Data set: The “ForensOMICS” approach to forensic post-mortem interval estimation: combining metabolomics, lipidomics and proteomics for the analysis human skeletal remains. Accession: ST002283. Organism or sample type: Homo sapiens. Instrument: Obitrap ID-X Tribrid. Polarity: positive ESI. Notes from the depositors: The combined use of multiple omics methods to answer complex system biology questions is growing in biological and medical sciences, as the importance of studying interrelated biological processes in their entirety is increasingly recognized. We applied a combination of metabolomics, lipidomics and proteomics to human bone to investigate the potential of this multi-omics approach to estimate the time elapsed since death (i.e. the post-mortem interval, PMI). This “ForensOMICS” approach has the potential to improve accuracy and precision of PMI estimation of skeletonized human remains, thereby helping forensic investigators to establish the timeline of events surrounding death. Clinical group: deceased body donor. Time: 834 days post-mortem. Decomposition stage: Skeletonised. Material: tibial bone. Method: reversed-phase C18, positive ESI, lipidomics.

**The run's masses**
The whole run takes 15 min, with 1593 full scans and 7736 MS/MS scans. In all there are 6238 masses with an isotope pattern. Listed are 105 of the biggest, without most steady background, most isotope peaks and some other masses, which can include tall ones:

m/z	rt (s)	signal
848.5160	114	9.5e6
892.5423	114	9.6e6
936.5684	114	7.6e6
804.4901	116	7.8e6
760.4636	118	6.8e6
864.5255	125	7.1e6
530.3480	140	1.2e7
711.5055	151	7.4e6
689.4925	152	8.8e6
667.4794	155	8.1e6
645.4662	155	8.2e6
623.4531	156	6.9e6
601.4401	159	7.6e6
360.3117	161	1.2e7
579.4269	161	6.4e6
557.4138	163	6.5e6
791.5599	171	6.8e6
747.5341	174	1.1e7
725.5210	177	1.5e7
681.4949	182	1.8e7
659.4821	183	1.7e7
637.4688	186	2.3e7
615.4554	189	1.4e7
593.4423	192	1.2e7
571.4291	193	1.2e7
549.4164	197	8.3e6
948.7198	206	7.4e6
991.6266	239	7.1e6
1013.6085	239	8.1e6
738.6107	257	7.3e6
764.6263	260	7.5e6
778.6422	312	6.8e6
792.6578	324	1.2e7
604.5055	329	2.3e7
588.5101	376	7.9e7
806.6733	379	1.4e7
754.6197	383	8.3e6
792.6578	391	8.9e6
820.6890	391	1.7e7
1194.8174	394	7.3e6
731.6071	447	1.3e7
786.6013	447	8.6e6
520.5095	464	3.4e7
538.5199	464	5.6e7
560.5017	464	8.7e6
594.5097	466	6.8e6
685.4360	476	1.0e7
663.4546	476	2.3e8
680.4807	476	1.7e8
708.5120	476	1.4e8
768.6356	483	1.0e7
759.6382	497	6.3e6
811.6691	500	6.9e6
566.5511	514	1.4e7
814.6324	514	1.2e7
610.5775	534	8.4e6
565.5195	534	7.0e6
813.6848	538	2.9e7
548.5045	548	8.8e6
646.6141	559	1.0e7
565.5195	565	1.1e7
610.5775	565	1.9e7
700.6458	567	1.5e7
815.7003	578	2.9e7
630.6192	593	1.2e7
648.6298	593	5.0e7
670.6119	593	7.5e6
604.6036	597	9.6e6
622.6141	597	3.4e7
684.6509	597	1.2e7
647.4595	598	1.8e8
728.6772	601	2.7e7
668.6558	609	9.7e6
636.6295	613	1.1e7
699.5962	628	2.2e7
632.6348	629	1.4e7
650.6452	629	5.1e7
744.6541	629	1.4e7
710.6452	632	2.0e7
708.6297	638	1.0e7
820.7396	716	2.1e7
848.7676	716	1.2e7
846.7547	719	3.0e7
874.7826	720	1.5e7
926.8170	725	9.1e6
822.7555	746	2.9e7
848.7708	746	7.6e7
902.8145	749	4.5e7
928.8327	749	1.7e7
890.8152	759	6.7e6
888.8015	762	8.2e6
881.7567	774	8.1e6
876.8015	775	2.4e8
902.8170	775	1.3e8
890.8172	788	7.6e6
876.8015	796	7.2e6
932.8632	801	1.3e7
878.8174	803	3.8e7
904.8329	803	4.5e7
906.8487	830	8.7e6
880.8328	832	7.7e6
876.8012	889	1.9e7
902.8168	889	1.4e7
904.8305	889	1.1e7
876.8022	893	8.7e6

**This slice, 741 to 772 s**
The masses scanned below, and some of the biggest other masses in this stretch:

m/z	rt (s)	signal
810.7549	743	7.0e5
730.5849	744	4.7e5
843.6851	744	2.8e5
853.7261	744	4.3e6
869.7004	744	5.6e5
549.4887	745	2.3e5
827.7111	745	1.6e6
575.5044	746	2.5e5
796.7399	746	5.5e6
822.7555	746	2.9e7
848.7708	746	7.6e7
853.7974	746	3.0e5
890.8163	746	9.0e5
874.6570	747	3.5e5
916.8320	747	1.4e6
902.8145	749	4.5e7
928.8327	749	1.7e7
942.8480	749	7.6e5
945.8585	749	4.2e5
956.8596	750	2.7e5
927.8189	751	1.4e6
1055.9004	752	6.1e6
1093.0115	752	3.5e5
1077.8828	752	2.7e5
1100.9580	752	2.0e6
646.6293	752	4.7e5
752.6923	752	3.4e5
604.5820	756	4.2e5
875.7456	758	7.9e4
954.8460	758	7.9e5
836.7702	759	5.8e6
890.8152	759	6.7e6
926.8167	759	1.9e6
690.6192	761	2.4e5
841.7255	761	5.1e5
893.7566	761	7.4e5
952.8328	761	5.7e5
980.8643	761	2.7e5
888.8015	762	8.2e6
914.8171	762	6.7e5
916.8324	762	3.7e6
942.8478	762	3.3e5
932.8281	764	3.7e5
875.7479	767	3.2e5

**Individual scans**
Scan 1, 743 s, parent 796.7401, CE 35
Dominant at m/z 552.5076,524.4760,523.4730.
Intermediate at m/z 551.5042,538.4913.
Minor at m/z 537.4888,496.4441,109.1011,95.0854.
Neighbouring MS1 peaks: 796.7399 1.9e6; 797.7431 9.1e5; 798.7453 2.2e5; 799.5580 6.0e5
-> Level 3: TG 46:0 | C49H94O6 | [M+NH4]+.
Annotated peaks:
95.0854 C7H11+
109.1011 C8H13+
523.4730 C33H63O4+
537.4888 C34H65O4+
551.5042 C35H67O4+

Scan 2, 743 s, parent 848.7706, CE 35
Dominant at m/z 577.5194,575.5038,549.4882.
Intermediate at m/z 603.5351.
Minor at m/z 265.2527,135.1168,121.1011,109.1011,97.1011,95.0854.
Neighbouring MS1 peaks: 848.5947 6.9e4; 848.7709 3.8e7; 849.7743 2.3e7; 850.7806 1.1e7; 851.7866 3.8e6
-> Lipid: TG 50:2 (C53H98O6, [M+NH4]+). Only the total of carbons and double bonds is known.
Annotated peaks:
95.0854 C7H11+
109.1011 C8H13+
121.1011 C9H13+
135.1168 C10H15+
265.2527 C18H33O+
549.4882 C35H65O4+
575.5038 C37H67O4+
577.5194 C37H69O4+
603.5351 C39H71O4+

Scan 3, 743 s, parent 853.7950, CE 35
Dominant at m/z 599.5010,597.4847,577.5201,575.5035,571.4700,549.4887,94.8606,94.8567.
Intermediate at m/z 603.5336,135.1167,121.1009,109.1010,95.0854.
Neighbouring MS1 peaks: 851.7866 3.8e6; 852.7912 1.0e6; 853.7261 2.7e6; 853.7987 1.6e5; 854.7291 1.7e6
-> Best ion formula, uncertain: C52H105N2O6+. Another ion of the same compound would help confirm this. The spectrum may be mixed.

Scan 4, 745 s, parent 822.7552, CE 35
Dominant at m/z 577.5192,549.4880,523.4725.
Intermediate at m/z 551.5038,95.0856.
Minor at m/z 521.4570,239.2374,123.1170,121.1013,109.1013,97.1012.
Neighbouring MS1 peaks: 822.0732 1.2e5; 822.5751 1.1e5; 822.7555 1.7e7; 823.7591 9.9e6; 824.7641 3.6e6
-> [M+NH4]+ of TG 48:1, C51H96O6 (rule-based lipid annotation).
Annotated peaks:
95.0856 C7H11+
109.1013 C8H13+
523.4725 C33H63O4+
549.4880 C35H65O4+
551.5038 C35H67O4+
577.5192 C37H69O4+

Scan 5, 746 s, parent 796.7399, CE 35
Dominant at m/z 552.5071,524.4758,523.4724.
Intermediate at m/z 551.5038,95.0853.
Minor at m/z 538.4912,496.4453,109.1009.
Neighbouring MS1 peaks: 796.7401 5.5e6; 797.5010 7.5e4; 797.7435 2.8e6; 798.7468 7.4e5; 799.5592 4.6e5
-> Level 3: TG 46:0 | C49H94O6 | [M+NH4]+. Sum composition; the individual chains are not resolved.
Annotated peaks:
95.0853 C7H11+
109.1009 C8H13+
523.4724 C33H63O4+
551.5038 C35H67O4+

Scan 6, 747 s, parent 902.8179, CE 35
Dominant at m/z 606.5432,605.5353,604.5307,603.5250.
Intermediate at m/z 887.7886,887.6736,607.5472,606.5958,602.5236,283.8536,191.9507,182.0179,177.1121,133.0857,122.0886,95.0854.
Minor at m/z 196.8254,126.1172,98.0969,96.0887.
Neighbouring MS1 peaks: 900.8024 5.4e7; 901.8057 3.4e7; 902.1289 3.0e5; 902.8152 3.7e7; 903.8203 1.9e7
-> Composition C57H108NO6+; not identified further. Class: Glycerolipids.
Annotated peaks:
95.0854 C7H11+
604.5307 C38H70NO4+
605.5353 C38H71NO4+•
606.5432 C38H72NO4+

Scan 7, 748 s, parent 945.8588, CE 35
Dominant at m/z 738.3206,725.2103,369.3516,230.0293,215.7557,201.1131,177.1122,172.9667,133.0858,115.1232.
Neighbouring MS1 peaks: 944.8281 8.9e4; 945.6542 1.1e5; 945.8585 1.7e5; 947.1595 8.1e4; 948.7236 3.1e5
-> Composition C59H113N2O6+; not identified further. Another ion of the same compound would help confirm this.

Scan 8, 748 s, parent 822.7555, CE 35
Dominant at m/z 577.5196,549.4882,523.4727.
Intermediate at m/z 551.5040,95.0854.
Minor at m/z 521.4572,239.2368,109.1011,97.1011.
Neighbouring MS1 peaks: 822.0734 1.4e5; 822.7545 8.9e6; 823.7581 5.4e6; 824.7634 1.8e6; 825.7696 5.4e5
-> triacylglycerol; TG 48:1; C51H96O6; [M+NH4]+.
Annotated peaks:
95.0854 C7H11+
109.1011 C8H13+
521.4572 C33H61O4+
523.4727 C33H63O4+
549.4882 C35H65O4+
551.5040 C35H67O4+
577.5196 C37H69O4+

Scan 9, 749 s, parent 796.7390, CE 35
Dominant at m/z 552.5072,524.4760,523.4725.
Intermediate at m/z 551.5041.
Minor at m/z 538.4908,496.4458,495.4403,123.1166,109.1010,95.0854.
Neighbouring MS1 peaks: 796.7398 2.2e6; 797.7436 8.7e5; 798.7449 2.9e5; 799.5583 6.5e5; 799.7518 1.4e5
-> [M+NH4]+ of TG 46:0, C49H94O6 (rule-based lipid annotation).
Annotated peaks:
95.0854 C7H11+
109.1010 C8H13+
523.4725 C33H63O4+
551.5041 C35H67O4+

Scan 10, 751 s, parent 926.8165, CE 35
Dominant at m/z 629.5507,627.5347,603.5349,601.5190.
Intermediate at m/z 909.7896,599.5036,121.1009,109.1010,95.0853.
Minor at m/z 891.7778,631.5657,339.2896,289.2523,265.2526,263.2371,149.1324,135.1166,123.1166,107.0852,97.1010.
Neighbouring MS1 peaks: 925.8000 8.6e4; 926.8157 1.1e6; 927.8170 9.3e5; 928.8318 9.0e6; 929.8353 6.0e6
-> triacylglycerol; TG 56:5; C59H104O6; [M+NH4]+.
Annotated peaks:
95.0853 C7H11+
97.1010 C7H13+
107.0852 C8H11+
109.1010 C8H13+
121.1009 C9H13+
135.1166 C10H15+
265.2526 C18H33O+
339.2896 C21H39O3+
599.5036 C39H67O4+
601.5190 C39H69O4+
603.5349 C39H71O4+
627.5347 C41H71O4+
629.5507 C41H73O4+
631.5657 C41H75O4+
909.7896 C59H105O6+ (NH3 lost)

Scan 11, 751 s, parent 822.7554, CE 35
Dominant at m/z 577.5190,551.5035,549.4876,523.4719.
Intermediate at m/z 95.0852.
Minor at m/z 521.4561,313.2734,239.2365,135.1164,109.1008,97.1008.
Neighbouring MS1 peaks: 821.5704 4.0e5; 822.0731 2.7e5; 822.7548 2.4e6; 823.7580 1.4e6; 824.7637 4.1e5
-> Level 3: TG 48:1 | C51H96O6 | [M+NH4]+. Sum composition; the individual chains are not resolved.
Annotated peaks:
95.0852 C7H11+
109.1008 C8H13+
313.2734 C19H37O3+
521.4561 C33H61O4+
523.4719 C33H63O4+
549.4876 C35H65O4+
551.5035 C35H67O4+
577.5190 C37H69O4+

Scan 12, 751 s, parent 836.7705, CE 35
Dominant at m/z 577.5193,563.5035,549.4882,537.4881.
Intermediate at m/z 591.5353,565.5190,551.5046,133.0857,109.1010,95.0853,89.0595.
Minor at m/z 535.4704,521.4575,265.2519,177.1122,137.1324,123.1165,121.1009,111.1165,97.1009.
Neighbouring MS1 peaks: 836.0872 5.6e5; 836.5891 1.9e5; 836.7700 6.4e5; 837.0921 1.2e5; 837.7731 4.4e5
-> triacylglycerol; TG 49:1; C52H98O6; [M+NH4]+.
Annotated peaks:
95.0853 C7H11+
97.1009 C7H13+
109.1010 C8H13+
111.1165 C8H15+
121.1009 C9H13+
123.1165 C9H15+
537.4881 C34H65O4+
549.4882 C35H65O4+
551.5046 C35H67O4+
563.5035 C36H67O4+
565.5190 C36H69O4+
577.5193 C37H69O4+
591.5353 C38H71O4+

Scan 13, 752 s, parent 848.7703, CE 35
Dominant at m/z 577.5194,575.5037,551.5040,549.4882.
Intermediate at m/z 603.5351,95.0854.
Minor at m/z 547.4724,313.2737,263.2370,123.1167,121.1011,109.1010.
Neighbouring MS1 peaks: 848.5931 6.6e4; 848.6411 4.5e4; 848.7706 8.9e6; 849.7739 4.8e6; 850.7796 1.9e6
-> Level 3: TG 50:2 | C53H98O6 | [M+NH4]+.
Annotated peaks:
95.0854 C7H11+
109.1010 C8H13+
547.4724 C35H63O4+
549.4882 C35H65O4+
551.5040 C35H67O4+
575.5037 C37H67O4+
577.5194 C37H69O4+
603.5351 C39H71O4+

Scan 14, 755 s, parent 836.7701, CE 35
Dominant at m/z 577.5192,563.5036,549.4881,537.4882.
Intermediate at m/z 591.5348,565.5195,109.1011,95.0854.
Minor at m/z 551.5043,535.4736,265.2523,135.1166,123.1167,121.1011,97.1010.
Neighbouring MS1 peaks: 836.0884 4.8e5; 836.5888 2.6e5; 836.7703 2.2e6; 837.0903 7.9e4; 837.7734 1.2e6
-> Lipid: TG 49:1 (C52H98O6, [M+NH4]+). Only the total of carbons and double bonds is known.
Annotated peaks:
95.0854 C7H11+
97.1010 C7H13+
109.1011 C8H13+
123.1167 C9H15+
265.2523 C18H33O+
537.4882 C34H65O4+
549.4881 C35H65O4+
551.5043 C35H67O4+
563.5036 C36H67O4+
565.5195 C36H69O4+
577.5192 C37H69O4+
591.5348 C38H71O4+

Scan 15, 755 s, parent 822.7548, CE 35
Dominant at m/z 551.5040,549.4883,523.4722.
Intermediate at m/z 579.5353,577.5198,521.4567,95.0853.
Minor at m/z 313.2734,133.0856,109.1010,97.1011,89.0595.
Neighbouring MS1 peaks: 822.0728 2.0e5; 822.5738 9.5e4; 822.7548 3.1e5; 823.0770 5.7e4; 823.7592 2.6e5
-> Level 3: TG 48:1 | C51H96O6 | [M+NH4]+.
Annotated peaks:
95.0853 C7H11+
97.1011 C7H13+
109.1010 C8H13+
313.2734 C19H37O3+
521.4567 C33H61O4+
523.4722 C33H63O4+
549.4883 C35H65O4+
551.5040 C35H67O4+
577.5198 C37H69O4+
579.5353 C37H71O4+

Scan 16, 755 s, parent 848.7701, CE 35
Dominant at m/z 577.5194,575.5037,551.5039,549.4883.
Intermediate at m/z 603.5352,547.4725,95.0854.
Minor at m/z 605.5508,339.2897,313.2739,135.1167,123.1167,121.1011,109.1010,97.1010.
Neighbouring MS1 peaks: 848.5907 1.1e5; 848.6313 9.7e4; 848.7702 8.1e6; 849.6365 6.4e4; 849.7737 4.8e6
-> Lipid: TG 50:2 (C53H98O6, [M+NH4]+).
Annotated peaks:
95.0854 C7H11+
97.1010 C7H13+
109.1010 C8H13+
121.1011 C9H13+
123.1167 C9H15+
135.1167 C10H15+
313.2739 C19H37O3+
339.2897 C21H39O3+
547.4725 C35H63O4+
549.4883 C35H65O4+
551.5039 C35H67O4+
575.5037 C37H67O4+
577.5194 C37H69O4+
603.5352 C39H71O4+
605.5508 C39H73O4+

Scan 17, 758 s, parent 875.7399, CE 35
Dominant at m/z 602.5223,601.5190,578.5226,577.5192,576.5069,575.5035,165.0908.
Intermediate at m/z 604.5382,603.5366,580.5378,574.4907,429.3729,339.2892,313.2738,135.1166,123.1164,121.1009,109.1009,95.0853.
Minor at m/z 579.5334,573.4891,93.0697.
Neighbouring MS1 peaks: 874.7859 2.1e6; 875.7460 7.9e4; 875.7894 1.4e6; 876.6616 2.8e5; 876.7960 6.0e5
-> Best ion formula, uncertain: C58H97O5+. What was isolated is the M+2 isotope of that ion. The spectrum may be mixed.

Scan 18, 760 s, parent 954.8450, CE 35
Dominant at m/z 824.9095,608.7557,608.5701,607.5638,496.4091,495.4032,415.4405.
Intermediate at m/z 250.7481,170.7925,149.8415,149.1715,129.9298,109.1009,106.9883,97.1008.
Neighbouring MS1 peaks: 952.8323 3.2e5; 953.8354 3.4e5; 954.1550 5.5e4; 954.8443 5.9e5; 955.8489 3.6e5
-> Composition C61H112NO6+; not identified further. A better scan would help confirm this.

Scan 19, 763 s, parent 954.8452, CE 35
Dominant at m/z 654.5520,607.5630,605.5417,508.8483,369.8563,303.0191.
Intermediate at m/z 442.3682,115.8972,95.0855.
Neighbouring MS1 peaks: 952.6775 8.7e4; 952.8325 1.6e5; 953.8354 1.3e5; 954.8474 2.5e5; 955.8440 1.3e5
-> Composition C61H112NO6+; not identified further. A better scan would help confirm this.

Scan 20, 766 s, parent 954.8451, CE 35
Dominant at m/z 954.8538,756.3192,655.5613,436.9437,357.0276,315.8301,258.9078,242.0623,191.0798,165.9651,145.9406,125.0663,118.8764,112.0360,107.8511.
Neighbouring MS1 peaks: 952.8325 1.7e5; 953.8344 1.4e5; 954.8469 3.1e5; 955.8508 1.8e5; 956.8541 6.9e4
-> Composition C61H112NO6+; not identified further. A better scan would help confirm this.

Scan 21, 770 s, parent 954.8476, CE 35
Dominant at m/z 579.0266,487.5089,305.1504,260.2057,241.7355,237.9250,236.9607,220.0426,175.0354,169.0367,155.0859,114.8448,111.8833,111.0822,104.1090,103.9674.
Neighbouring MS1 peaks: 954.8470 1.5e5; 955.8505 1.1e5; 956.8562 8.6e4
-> Best ion formula, uncertain: C61H112NO6+. A better scan would help confirm this. Much of the strong signal is not assigned to this ion.

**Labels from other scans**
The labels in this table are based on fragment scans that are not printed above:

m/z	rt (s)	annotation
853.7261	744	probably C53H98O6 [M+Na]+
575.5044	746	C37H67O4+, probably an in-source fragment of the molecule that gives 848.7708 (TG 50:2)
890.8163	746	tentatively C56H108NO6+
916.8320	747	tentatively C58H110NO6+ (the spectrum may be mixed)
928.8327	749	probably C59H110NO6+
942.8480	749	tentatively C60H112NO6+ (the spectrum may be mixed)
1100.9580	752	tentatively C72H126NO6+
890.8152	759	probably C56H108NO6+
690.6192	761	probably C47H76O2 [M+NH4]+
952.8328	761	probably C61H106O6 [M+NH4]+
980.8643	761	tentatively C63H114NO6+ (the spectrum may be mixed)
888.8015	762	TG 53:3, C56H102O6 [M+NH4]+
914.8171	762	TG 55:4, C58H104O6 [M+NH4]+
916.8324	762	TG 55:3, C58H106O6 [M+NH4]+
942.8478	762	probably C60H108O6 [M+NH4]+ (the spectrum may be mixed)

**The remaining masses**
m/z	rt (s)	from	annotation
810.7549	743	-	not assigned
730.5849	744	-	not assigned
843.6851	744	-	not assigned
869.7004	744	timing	probably [M+K]+ of the molecule that gives 853.7261 (C53H98O6)
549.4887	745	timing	probably an in-source fragment of the molecule that gives 848.7708 (TG 50:2)
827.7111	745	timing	probably [M+Na]+ of the molecule that gives 822.7555 (TG 48:1)
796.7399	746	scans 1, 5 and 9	TG 46:0, C49H94O6 [M+NH4]+
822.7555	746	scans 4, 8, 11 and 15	TG 48:1, C51H96O6 [M+NH4]+
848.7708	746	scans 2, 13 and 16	TG 50:2, C53H98O6 [M+NH4]+
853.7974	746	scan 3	tentatively C52H105N2O6+ (the spectrum may be mixed)
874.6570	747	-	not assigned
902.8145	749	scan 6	C57H108NO6+
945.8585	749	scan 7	probably C59H113N2O6+
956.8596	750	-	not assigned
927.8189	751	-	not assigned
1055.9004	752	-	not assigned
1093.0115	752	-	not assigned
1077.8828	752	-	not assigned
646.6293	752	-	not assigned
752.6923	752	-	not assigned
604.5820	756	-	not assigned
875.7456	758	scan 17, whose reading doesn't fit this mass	not assigned
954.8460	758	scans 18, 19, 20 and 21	probably C61H112NO6+
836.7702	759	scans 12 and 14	TG 49:1, C52H98O6 [M+NH4]+
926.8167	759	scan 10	TG 56:5, C59H104O6 [M+NH4]+
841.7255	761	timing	probably [M+Na]+ of the molecule that gives 836.7702 (TG 49:1)
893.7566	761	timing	probably [M+Na]+ of the molecule that gives 888.8015 (TG 53:3)
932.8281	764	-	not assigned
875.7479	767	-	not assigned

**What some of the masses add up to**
- At 744 s, 2 masses probably come from one molecule, C53H98O6: 853.7261 [M+Na]+ and 869.7004 [M+K]+.
- At 746 s, 3 masses probably come from one molecule, TG 50:2 (C53H98O6): 848.7708 [M+NH4]+, 549.4887 fragment and 575.5044 fragment.
- At 746 s, 2 masses probably come from one molecule, TG 48:1 (C51H96O6): 822.7555 [M+NH4]+ and 827.7111 [M+Na]+.
- At 759 s, 2 masses probably come from one molecule, TG 49:1 (C52H98O6): 836.7702 [M+NH4]+ and 841.7255 [M+Na]+.
- At 762 s, 2 masses probably come from one molecule, TG 53:3 (C56H102O6): 888.8015 [M+NH4]+ and 893.7566 [M+Na]+.